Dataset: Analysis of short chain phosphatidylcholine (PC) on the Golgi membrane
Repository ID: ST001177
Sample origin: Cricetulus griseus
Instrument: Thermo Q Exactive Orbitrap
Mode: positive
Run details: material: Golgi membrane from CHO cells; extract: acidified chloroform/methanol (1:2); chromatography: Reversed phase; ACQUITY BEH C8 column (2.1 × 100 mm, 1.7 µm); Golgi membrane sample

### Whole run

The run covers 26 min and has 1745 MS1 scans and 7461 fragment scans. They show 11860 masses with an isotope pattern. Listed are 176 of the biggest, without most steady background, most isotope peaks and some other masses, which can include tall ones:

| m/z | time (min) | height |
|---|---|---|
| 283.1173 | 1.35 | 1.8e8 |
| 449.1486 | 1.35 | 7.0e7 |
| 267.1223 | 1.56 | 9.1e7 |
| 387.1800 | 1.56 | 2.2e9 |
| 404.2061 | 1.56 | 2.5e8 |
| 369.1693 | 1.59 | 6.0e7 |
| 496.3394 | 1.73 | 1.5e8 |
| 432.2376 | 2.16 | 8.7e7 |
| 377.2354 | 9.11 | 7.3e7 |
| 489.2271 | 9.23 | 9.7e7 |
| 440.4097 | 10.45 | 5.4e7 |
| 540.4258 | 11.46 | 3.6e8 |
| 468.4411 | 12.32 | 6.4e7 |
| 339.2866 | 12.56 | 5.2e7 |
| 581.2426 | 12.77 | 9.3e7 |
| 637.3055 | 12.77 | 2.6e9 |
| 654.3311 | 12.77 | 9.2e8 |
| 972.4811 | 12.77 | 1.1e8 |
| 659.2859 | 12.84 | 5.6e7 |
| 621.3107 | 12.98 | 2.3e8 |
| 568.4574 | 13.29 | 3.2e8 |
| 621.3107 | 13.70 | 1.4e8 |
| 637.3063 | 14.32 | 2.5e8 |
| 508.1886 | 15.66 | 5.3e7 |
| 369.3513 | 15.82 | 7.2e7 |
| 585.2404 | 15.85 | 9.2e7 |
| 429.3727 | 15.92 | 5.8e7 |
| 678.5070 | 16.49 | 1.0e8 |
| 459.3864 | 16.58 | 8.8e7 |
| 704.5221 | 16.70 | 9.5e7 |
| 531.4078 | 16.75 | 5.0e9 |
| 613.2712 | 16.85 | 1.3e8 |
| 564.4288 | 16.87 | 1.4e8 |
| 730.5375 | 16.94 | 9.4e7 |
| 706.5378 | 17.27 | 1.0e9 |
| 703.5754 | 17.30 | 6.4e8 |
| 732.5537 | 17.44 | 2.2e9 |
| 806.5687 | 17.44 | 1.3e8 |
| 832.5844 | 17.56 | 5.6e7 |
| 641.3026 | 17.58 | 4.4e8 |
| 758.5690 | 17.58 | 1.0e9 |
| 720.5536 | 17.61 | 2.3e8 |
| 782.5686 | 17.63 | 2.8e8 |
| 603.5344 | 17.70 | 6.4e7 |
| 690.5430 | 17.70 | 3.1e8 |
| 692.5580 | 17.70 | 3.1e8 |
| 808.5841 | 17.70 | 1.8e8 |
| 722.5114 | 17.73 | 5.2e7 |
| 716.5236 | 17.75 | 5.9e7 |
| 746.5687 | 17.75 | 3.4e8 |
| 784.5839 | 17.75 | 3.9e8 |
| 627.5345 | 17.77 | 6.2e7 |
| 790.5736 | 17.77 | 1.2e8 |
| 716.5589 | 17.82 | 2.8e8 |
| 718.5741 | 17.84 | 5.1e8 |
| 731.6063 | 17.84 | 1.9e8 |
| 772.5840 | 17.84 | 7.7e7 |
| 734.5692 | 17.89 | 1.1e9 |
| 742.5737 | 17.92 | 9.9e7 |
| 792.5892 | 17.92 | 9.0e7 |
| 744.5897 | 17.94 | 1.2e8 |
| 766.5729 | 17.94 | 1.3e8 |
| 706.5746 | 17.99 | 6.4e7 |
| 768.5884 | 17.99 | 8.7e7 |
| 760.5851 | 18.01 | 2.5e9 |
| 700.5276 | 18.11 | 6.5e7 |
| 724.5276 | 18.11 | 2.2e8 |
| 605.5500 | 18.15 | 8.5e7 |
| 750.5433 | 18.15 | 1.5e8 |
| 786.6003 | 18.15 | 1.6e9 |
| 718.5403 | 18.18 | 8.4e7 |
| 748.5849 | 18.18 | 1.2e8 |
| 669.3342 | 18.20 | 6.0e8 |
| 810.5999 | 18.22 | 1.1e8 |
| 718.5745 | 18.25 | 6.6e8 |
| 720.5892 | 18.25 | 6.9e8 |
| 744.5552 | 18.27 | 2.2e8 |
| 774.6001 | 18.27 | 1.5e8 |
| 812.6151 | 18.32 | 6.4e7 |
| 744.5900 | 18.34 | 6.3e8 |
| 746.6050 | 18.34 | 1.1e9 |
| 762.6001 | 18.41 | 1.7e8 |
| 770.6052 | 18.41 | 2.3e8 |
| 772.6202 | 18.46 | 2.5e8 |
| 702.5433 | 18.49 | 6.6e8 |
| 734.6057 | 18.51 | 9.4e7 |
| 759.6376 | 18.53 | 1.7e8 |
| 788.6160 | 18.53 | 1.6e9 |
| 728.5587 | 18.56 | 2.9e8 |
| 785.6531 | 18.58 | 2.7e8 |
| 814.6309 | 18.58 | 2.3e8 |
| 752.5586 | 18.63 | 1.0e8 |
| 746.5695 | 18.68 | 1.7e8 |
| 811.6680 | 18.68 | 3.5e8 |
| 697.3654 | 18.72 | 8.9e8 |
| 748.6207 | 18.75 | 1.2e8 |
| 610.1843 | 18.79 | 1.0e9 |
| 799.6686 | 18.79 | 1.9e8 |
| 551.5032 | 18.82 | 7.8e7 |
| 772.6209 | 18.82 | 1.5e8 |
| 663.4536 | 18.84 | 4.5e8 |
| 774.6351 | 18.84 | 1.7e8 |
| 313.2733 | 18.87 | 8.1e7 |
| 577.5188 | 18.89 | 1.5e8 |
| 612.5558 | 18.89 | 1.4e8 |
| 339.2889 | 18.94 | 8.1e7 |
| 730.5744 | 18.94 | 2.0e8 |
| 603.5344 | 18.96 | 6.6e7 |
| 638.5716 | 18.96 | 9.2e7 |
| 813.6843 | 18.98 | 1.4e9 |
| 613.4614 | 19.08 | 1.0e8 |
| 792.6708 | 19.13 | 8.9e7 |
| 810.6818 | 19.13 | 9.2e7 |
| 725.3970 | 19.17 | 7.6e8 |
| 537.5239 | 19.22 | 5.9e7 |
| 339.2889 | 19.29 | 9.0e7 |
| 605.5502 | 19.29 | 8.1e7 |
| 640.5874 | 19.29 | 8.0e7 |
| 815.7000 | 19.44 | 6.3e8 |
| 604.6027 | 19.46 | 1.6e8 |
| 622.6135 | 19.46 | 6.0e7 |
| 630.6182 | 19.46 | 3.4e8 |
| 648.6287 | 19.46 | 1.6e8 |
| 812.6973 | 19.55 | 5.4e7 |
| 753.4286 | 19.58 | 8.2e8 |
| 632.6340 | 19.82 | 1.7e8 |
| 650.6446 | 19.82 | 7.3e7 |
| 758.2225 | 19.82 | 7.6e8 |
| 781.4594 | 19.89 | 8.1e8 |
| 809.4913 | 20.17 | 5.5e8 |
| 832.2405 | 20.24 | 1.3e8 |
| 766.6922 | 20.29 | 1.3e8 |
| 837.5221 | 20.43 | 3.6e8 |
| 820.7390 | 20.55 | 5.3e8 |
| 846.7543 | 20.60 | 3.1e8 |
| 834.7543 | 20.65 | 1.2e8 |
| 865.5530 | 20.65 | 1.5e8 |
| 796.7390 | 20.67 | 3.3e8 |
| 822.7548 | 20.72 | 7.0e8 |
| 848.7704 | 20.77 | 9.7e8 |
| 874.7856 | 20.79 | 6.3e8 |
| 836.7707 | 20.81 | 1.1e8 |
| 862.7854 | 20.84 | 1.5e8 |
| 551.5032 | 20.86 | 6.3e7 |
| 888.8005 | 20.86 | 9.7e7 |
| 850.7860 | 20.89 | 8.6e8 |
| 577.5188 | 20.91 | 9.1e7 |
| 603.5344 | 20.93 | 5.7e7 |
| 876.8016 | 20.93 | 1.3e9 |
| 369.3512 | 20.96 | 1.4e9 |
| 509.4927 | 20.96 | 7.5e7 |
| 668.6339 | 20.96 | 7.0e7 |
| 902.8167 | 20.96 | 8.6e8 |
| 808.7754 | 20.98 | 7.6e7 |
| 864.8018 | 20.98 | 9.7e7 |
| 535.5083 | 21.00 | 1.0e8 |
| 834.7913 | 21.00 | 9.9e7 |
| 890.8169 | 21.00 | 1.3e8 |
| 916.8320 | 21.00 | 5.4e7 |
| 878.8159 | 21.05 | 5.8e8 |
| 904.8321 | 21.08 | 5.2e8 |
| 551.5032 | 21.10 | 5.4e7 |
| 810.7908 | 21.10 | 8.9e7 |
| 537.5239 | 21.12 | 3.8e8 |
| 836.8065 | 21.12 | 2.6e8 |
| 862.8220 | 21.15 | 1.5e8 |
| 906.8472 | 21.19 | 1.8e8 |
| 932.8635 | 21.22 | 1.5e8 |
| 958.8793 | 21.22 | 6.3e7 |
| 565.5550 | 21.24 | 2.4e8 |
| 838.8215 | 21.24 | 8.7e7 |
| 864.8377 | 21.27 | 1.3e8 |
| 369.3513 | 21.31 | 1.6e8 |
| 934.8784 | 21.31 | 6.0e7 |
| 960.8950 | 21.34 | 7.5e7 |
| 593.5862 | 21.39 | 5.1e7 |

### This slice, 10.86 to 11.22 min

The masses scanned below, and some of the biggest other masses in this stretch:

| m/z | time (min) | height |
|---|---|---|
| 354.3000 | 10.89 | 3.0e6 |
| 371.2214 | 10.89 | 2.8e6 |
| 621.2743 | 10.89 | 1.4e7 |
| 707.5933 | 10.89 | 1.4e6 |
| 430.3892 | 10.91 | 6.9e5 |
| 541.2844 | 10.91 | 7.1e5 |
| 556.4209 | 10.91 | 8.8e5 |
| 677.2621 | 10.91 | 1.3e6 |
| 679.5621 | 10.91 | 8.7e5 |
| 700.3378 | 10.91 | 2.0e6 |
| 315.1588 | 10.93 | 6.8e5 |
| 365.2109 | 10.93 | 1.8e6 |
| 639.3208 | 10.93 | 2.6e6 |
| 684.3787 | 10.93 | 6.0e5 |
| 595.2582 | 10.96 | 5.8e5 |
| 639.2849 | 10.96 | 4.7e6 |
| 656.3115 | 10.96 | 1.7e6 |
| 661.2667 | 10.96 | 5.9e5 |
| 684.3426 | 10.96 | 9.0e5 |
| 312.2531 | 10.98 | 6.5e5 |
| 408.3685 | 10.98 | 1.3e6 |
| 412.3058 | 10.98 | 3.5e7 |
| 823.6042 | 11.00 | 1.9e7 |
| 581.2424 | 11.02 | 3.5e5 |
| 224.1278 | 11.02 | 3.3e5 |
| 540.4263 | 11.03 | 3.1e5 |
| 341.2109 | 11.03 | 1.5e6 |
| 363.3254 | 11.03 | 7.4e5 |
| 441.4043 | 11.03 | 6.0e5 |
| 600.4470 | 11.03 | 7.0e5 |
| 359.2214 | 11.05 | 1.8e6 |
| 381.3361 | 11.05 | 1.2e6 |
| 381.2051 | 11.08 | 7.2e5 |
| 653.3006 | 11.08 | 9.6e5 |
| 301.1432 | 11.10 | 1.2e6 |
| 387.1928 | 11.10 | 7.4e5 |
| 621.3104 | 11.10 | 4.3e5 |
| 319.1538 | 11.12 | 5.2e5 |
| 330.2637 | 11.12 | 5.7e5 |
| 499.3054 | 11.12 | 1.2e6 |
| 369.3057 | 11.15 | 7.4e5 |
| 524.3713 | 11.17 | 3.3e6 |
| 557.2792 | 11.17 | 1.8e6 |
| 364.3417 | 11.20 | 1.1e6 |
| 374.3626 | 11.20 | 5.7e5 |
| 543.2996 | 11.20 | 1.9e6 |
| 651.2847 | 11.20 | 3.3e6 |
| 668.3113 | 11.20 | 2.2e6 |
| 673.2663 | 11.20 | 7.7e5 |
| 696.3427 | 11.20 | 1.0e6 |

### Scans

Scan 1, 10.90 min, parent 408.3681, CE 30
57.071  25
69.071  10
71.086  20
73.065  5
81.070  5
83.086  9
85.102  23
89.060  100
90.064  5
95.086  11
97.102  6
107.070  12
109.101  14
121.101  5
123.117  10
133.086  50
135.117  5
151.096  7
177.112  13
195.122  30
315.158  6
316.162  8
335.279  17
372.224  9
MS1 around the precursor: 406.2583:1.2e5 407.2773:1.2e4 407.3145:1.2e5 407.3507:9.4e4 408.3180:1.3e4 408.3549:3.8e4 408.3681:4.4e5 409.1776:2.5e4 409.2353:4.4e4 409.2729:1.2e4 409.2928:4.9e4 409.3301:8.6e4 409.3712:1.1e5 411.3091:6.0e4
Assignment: Ion C22H50NO5+, likely [M+NH4]+ of C22H46O5; structure open.
Peak formulas, by exact mass:
  57.071 C4H9+
  69.071 C5H9+
  71.086 C5H11+
  73.065 C4H9O+
  81.070 C6H9+
  83.086 C6H11+
  85.102 C6H13+
  95.086 C7H11+
  97.102 C7H13+
  107.070 C4H11O3+
  109.101 C8H13+
  121.101 C9H13+
  135.117 C10H15+
  151.096 C6H15O4+
  195.122 C8H19O5+
  335.279 C18H39O5+ (loss of C4H11N)
Structure candidates for C22H46O5 [M+NH4]+, most likely first:
  2-[2-[2-(2-tetradecoxyethoxy)ethoxy]ethoxy]ethanol, CCCCCCCCCCCCCCOCCOCCOCCOCCO: 44%
  none of these: 56%

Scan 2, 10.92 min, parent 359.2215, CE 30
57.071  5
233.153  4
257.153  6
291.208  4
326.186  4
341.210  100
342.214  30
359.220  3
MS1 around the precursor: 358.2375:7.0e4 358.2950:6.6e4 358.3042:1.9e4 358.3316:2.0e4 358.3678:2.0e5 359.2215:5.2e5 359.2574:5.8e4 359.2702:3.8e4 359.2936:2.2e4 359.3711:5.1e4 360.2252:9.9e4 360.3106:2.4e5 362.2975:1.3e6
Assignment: Ion C22H31O4+, likely [M+H]+ of C22H30O4; structure open.
Peak formulas, by exact mass:
  341.210 C22H29O3+ (loss of H2O)
  359.220 C22H31O4+ (precursor)
Structure candidates for C22H30O4 [M+H]+, most likely first:
  delta(9)-Tetrahydrocannabinolic acid, CCCCCc1cc2c(c(O)c1C(=O)O)C1C=C(C)CCC1C(C)(C)O2: 44%
  CCCCCc1cc2c(c(O)c1C(=O)O)C1C3C(CCC3(C)O2)C1(C)C: 12%
  CCCCCc1cc2c3c(c1C(=O)O)OC1(C)CCC(C3C1)C(C)(C)O2: 8%
  Thca-b, CCCCCc1cc(O)c2c(c1C(=O)O)OC(C)(C)C1CCC(C)=CC21: 6%
  CCCCc1cc2c(c(O)c1C(=O)O)C1(C)C=C(C)CCC1C(C)(C)O2: 6%
  none of these: 24%

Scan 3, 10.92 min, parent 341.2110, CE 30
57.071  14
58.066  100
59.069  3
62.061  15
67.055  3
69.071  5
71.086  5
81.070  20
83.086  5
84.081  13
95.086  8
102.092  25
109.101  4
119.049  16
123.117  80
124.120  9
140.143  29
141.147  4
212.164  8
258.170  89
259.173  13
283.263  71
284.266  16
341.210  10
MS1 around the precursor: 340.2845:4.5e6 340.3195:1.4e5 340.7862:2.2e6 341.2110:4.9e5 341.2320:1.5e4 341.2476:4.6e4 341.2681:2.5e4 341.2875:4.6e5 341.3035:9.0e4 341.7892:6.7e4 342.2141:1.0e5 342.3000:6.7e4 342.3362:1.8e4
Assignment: Comes out with scan 2, and together they fit one molecule, C22H30O4, as [M+H]+ there and [M+H-H2O]+ here. Going by this scan only: Low-mass fragments fit 140.143 C9H18N+, 102.092 C5H12NO+, 95.086 C7H11+, 84.081 C5H10N+, 83.086 C6H11+, 81.070 C6H9+, 71.086 C5H11+, 69.071 C5H9+. No formula scored well. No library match. The spectrum may be mixed.

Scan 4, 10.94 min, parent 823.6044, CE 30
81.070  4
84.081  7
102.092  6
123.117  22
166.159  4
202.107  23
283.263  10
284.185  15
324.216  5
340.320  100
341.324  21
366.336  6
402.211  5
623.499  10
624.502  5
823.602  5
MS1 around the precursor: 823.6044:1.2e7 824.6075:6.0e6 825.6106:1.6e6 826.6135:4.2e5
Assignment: Low-mass fragments fit 102.092 C5H12NO+, 84.081 C5H10N+. No formula scored well. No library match.

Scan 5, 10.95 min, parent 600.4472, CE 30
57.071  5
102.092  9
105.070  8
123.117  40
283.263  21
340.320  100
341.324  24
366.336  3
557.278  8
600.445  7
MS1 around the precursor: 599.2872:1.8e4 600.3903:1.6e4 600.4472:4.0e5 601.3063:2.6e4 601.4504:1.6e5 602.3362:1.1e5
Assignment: Candidate ion formulas, none certain: C33H62NO8+ 0.77. Assuming C33H62NO8+: peaks explained: 340.320 C21H42NO2+, 283.263 C18H35O2+, 105.070 C8H9+, 57.071 C4H9+. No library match.

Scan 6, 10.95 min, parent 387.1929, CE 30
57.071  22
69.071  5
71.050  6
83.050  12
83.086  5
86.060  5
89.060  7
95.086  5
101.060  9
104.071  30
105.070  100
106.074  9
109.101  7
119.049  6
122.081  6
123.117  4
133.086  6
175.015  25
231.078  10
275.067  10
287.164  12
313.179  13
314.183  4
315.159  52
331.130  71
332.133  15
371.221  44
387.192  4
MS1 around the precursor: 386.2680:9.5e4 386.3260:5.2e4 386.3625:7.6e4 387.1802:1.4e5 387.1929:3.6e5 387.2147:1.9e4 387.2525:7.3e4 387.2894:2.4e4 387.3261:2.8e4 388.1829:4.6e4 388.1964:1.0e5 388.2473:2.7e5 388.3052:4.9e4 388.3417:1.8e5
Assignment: Low-mass fragments fit 133.086 C6H13O3+, 122.081 C4H12NO3+, 109.101 C8H13+, 105.070 C8H9+, 104.071 C4H10NO2+, 101.060 C5H9O2+, 89.060 C4H9O2+, 83.050 C5H7O+, 71.050 C4H7O+. No formula scored well. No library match.

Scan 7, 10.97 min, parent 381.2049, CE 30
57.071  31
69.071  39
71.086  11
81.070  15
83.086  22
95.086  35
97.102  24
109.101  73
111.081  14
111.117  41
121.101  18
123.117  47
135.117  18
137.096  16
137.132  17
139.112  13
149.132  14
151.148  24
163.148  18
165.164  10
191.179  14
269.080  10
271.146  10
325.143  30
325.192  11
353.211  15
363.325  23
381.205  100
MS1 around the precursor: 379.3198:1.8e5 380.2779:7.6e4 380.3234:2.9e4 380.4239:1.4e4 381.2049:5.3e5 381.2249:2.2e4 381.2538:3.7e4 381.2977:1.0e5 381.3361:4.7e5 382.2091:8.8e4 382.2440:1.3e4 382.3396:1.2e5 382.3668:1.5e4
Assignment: Best ion formula, uncertain: C24H29O4+. The spectrum may be mixed.
Peak formulas, by exact mass:
  57.071 C4H9+
  69.071 C5H9+
  71.086 C5H11+
  81.070 C6H9+
  83.086 C6H11+
  95.086 C7H11+
  97.102 C7H13+
  109.101 C8H13+
  111.081 C7H11O+
  111.117 C8H15+
  121.101 C9H13+
  135.117 C10H15+
  137.096 C9H13O+
  137.132 C10H17+
  139.112 C9H15O+
  149.132 C11H17+
  151.148 C11H19+
  163.148 C12H19+
  165.164 C12H21+
  191.179 C14H23+ (loss of C10H6O4)
  269.080 C16H13O4+ (loss of C8H16)
  353.211 C23H29O3+ (loss of CO)
  381.205 C24H29O4+ (precursor)

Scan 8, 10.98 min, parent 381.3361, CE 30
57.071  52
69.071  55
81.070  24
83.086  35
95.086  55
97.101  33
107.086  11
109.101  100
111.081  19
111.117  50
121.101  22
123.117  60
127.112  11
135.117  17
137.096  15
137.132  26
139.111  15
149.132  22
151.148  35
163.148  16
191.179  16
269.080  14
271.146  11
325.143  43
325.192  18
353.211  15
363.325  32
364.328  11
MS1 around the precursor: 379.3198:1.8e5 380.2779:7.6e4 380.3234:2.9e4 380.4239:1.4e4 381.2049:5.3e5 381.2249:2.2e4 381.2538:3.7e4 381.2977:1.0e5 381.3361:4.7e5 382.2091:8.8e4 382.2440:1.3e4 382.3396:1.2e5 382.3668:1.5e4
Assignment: Ion formula C24H45O3+; adduct and structure open.
Peak formulas, by exact mass:
  57.071 C4H9+
  69.071 C5H9+
  81.070 C6H9+
  83.086 C6H11+
  95.086 C7H11+
  97.101 C7H13+
  107.086 C8H11+
  109.101 C8H13+
  111.081 C7H11O+
  111.117 C8H15+
  121.101 C9H13+
  127.112 C8H15O+
  135.117 C10H15+
  137.096 C9H13O+
  137.132 C10H17+
  139.111 C9H15O+
  149.132 C11H17+
  151.148 C11H19+
  163.148 C12H19+
  191.179 C14H23+ (loss of C10H22O3)
  363.325 C24H43O2+ (loss of H2O)

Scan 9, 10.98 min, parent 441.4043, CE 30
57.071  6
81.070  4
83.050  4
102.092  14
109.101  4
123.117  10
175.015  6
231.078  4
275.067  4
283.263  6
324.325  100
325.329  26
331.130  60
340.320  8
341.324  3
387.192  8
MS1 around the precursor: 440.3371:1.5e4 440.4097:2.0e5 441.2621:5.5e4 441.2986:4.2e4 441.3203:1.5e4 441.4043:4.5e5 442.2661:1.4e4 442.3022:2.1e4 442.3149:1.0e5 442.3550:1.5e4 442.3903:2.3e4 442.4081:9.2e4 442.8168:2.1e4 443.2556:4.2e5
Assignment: Best ion formula, uncertain: C26H53N2O3+.

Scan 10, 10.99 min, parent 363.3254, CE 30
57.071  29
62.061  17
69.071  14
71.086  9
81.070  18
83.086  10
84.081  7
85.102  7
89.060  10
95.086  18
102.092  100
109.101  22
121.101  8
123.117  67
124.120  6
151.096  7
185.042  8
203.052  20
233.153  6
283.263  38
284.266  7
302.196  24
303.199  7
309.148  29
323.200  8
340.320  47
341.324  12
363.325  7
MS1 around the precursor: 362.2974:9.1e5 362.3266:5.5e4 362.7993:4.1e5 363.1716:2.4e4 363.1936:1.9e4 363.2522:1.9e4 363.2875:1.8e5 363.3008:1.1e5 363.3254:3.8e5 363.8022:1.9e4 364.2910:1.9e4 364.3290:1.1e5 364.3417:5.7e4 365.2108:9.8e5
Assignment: Ion formula C24H43O2+; adduct and structure open. This ion alone may not settle the call. Some main peaks are unassigned, so the spectrum may be mixed. The spectrum may be mixed.

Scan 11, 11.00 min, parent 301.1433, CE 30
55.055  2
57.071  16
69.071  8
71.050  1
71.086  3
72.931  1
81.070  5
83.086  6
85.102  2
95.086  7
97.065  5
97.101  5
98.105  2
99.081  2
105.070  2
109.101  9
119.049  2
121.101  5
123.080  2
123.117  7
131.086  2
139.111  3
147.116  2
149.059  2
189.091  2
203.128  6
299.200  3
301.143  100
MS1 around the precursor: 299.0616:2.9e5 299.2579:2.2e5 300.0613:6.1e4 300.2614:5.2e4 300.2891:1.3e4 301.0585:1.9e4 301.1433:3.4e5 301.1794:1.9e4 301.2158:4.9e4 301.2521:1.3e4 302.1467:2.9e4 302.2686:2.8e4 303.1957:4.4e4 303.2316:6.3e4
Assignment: Best ion formula, uncertain: C18H21O4+.
Peak formulas, by exact mass:
  55.055 C4H7+
  57.071 C4H9+
  69.071 C5H9+
  71.050 C4H7O+
  71.086 C5H11+
  81.070 C6H9+
  83.086 C6H11+
  85.102 C6H13+
  95.086 C7H11+
  97.065 C6H9O+
  97.101 C7H13+
  99.081 C6H11O+
  105.070 C8H9+ (loss of C10H12O4)
  109.101 C8H13+ (loss of C10H8O4)
  119.049 C8H7O+ (loss of C10H14O3)
  121.101 C9H13+ (loss of C9H8O4)
  123.080 C8H11O+ (loss of C10H10O3)
  131.086 C10H11+ (loss of C8H10O4)
  139.111 C9H15O+ (loss of C9H6O3)
  147.116 C11H15+ (loss of C7H6O4)
  149.059 C9H9O2+ (loss of C9H12O2)
  189.091 C12H13O2+ (loss of C6H8O2)
  301.143 C18H21O4+ (precursor)

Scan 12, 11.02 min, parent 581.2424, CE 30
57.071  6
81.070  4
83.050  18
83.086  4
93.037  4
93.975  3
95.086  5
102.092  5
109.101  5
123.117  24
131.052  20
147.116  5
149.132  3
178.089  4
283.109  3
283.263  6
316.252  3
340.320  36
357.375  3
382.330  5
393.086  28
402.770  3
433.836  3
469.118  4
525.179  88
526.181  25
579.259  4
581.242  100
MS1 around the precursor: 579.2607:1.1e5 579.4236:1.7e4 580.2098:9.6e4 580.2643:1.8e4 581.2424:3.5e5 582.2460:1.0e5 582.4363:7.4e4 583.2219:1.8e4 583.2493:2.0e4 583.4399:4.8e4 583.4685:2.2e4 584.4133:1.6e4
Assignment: Low-mass fragments fit 109.101 C8H13+, 102.092 C5H12NO+, 95.086 C7H11+, 83.050 C5H7O+. No formula scored well. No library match.

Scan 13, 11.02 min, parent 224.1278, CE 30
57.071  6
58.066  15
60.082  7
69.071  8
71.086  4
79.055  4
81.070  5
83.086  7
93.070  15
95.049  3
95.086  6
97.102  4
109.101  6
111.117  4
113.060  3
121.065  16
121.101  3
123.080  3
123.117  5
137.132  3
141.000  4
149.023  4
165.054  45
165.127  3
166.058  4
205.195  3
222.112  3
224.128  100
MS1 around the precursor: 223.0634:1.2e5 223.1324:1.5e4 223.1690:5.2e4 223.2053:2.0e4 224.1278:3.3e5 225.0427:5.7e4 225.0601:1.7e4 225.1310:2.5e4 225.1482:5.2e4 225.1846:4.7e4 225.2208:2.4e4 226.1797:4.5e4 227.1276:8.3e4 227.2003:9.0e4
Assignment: Best ion formula, uncertain: C12H18NO3+.
Peak formulas, by exact mass:
  57.071 C4H9+ (loss of C8H9NO3)
  58.066 C3H8N+ (loss of C9H10O3)
  60.082 C3H10N+ (loss of C9H8O3)
  69.071 C5H9+ (loss of C7H9NO3)
  71.086 C5H11+ (loss of C7H7NO3)
  79.055 C6H7+ (loss of C6H11NO3)
  81.070 C6H9+ (loss of C6H9NO3)
  83.086 C6H11+ (loss of C6H7NO3)
  93.070 C7H9+ (loss of C5H9NO3)
  95.049 C6H7O+ (loss of C6H11NO2)
  95.086 C7H11+ (loss of C5H7NO3)
  97.102 C7H13+ (loss of C5H5NO3)
  109.101 C8H13+ (loss of C4H5NO3)
  111.117 C8H15+ (loss of C4H3NO3)
  113.060 C6H9O2+ (loss of C6H9NO)
  121.065 C8H9O+ (loss of C4H9NO2)
  121.101 C9H13+ (loss of C3H5NO3)
  123.080 C8H11O+ (loss of C4H7NO2)
  137.132 C10H17+ (loss of C2HNO3)
  165.054 C9H9O3+ (loss of C3H9N)
  165.127 C11H17O+ (loss of CHNO2)
  224.128 C12H18NO3+ (precursor)

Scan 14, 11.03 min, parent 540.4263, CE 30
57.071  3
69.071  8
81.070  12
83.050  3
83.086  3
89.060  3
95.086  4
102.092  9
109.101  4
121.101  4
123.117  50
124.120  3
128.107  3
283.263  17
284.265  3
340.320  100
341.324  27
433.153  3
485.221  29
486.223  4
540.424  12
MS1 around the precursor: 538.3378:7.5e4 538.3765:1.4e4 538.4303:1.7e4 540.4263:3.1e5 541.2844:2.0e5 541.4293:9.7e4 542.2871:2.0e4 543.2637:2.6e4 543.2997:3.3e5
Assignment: Ion formula C31H58NO6+; adduct and structure open. This scan alone may not settle the call.

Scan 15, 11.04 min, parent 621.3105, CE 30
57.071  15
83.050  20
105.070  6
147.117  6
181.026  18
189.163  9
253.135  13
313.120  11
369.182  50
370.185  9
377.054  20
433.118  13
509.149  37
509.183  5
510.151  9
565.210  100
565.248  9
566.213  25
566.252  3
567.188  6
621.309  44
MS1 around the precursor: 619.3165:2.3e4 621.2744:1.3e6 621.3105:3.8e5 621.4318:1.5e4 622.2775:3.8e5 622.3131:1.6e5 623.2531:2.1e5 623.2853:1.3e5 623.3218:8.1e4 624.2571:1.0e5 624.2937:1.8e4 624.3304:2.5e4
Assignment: Low-mass fragments fit 147.117 C11H15+, 105.070 C8H9+, 83.050 C5H7O+. No formula scored well. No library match. The spectrum may be mixed.

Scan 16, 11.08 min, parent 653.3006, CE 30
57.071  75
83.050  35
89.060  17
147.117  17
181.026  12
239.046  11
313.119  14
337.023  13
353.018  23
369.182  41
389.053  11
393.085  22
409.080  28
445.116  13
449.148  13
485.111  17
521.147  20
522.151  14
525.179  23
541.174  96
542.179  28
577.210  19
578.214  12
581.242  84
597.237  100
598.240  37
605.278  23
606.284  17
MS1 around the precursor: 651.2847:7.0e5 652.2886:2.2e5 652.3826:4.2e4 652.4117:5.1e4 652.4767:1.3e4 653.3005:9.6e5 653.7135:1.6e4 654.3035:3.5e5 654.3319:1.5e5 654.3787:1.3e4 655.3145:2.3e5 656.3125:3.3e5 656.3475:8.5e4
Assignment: Low-mass fragments fit 147.117 C11H15+, 89.060 C4H9O2+, 83.050 C5H7O+. Commonly read as 89.060 (polyethylene glycol unit), though other structures fit. No formula scored well. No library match.

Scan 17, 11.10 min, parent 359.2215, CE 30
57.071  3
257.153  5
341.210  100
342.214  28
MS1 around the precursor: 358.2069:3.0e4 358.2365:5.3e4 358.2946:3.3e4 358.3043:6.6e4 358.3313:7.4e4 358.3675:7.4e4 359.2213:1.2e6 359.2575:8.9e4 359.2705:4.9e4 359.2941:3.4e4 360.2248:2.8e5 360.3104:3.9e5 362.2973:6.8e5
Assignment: Ion C22H31O4+, likely [M+H]+ of C22H30O4; structure open.

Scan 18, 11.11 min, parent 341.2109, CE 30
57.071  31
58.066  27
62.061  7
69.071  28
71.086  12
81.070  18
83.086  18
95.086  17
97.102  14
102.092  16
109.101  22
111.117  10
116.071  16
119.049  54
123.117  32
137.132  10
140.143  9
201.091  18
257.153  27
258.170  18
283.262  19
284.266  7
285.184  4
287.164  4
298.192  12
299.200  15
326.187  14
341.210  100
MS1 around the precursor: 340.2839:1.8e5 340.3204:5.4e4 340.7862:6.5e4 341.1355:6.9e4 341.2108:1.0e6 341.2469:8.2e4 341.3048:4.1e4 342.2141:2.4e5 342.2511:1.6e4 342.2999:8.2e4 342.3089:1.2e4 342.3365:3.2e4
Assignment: Appears at about the same time as scan 2, and the two masses fit one molecule, C22H30O4, as [M+H]+ there and [M+H-H2O]+ here. That would make the ion C22H29O3+.
Peak formulas, by exact mass:
  57.071 C4H9+
  69.071 C5H9+
  71.086 C5H11+
  81.070 C6H9+
  83.086 C6H11+
  95.086 C7H11+
  97.102 C7H13+
  109.101 C8H13+
  111.117 C8H15+
  119.049 C8H7O+
  137.132 C10H17+
  201.091 C13H13O2+ (loss of C9H16O)
  341.210 C22H29O3+ (precursor)

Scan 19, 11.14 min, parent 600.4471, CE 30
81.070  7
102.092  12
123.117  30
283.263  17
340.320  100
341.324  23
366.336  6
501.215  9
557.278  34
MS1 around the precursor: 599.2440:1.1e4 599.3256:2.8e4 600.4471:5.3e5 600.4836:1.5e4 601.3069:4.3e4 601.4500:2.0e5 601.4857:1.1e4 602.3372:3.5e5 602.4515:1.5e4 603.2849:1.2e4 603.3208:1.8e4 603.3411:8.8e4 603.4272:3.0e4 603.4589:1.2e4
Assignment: Low-mass fragments fit 102.092 C5H12NO+, 81.070 C6H9+. No formula scored well. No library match.

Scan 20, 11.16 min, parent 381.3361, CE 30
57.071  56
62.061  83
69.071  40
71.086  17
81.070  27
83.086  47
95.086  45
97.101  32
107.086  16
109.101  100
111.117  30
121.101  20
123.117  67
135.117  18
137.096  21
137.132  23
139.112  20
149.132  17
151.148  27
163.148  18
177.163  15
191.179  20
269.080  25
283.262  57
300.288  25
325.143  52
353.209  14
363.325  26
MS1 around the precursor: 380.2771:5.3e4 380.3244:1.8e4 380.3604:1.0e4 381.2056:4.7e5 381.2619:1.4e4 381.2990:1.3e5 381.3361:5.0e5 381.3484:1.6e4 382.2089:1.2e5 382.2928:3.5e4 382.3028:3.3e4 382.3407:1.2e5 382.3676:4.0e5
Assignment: Ion formula C24H45O3+; adduct and structure open.
Peak formulas, by exact mass:
  57.071 C4H9+
  69.071 C5H9+
  71.086 C5H11+
  81.070 C6H9+
  83.086 C6H11+
  95.086 C7H11+
  97.101 C7H13+
  107.086 C8H11+
  109.101 C8H13+
  111.117 C8H15+
  121.101 C9H13+
  135.117 C10H15+
  137.096 C9H13O+
  137.132 C10H17+
  139.112 C9H15O+
  149.132 C11H17+
  151.148 C11H19+
  163.148 C12H19+
  177.163 C13H21+
  191.179 C14H23+ (loss of C10H22O3)

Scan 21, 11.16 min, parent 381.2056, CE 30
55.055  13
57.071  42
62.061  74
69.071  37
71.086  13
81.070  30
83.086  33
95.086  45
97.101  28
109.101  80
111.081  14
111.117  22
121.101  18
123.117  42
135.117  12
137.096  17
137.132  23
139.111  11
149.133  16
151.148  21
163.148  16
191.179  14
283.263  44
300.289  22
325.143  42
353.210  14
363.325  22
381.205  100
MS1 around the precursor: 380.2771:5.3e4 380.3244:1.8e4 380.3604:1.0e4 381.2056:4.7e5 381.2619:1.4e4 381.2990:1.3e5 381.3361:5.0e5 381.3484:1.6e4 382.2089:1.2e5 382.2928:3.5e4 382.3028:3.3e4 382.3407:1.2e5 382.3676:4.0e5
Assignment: Best ion formula, uncertain: C24H29O4+. The spectrum may be mixed.
Peak formulas, by exact mass:
  55.055 C4H7+
  57.071 C4H9+
  69.071 C5H9+
  71.086 C5H11+
  81.070 C6H9+
  83.086 C6H11+
  95.086 C7H11+
  97.101 C7H13+
  109.101 C8H13+
  111.081 C7H11O+
  111.117 C8H15+
  121.101 C9H13+
  135.117 C10H15+
  137.096 C9H13O+
  137.132 C10H17+
  139.111 C9H15O+
  149.133 C11H17+
  151.148 C11H19+
  163.148 C12H19+
  191.179 C14H23+ (loss of C10H6O4)
  325.143 C20H21O4+ (loss of C4H8)
  381.205 C24H29O4+ (precursor)

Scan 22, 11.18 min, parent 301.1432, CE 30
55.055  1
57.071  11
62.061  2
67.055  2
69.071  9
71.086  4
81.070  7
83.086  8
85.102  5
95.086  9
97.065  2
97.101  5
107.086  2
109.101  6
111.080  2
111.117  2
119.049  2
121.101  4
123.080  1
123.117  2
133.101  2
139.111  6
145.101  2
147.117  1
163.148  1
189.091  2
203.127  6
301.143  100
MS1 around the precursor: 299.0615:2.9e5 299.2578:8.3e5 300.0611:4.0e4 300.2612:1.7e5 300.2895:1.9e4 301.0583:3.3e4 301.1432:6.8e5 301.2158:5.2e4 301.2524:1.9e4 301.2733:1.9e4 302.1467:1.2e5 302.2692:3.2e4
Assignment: Best ion formula, uncertain: C18H21O4+.
Peak formulas, by exact mass:
  55.055 C4H7+
  57.071 C4H9+
  67.055 C5H7+
  69.071 C5H9+
  71.086 C5H11+
  81.070 C6H9+
  83.086 C6H11+
  85.102 C6H13+
  95.086 C7H11+
  97.065 C6H9O+
  97.101 C7H13+
  107.086 C8H11+ (loss of C10H10O4)
  109.101 C8H13+ (loss of C10H8O4)
  111.080 C7H11O+ (loss of C11H10O3)
  111.117 C8H15+ (loss of C10H6O4)
  119.049 C8H7O+ (loss of C10H14O3)
  121.101 C9H13+ (loss of C9H8O4)
  123.080 C8H11O+ (loss of C10H10O3)
  133.101 C10H13+ (loss of C8H8O4)
  139.111 C9H15O+ (loss of C9H6O3)
  145.101 C11H13+ (loss of C7H8O4)
  147.117 C11H15+ (loss of C7H6O4)
  189.091 C12H13O2+ (loss of C6H8O2)
  301.143 C18H21O4+ (precursor)

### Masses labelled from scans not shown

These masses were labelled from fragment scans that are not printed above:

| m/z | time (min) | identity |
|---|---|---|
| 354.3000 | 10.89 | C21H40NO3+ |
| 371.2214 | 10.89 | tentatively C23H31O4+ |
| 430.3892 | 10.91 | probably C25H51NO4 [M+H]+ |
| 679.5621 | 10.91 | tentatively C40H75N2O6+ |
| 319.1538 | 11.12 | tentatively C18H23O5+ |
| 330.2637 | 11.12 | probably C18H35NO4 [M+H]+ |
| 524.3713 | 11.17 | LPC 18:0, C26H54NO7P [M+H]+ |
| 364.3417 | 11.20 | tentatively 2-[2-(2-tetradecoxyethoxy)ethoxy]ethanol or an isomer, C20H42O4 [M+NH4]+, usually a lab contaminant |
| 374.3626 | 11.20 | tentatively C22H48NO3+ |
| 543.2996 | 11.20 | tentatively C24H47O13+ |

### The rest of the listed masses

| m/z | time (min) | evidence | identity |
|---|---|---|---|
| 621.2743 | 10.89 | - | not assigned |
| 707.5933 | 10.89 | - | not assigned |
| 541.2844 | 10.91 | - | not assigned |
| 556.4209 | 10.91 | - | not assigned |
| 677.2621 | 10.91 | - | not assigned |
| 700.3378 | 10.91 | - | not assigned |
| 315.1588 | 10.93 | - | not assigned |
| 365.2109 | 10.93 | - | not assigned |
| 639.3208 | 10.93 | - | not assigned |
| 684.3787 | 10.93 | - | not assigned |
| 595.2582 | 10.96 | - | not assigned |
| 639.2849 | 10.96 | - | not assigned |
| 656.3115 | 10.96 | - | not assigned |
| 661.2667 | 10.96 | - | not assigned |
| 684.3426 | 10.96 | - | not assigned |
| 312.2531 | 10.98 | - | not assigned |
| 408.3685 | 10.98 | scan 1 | probably C22H46O5 [M+NH4]+ |
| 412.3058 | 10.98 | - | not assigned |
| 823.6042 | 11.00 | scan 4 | not assigned |
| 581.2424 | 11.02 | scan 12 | not assigned |
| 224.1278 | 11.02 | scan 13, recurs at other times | tentatively C12H18NO3+ (perhaps background, or a peak's tail) |
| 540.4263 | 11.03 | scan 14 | probably C31H58NO6+ |
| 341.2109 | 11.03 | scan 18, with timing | probably [M+H-H2O]+ of the molecule that gives 359.2214 (C22H30O4) |
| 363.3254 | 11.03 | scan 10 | probably C24H43O2+ (the spectrum may be mixed) |
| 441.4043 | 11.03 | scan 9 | tentatively C26H53N2O3+ |
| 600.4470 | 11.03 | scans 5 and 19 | not assigned |
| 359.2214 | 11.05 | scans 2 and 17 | probably C22H30O4 [M+H]+ |
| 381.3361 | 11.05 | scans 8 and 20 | C24H45O3+ |
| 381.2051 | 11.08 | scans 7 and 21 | tentatively C24H29O4+ (the spectrum may be mixed) |
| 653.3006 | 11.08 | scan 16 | not assigned |
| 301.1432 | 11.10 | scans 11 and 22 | tentatively C18H21O4+ |
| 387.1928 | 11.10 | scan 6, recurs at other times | not assigned (perhaps background, or a peak's tail) |
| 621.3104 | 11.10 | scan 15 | not assigned |
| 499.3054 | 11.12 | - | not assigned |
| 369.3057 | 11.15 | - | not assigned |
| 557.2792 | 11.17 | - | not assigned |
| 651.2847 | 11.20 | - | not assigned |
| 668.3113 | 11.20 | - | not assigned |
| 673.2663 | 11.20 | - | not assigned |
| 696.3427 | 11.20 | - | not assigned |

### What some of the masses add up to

- At 11.05 min, 2 masses probably come from one molecule, C22H30O4: 359.2214 [M+H]+ and 341.2109 [M+H-H2O]+.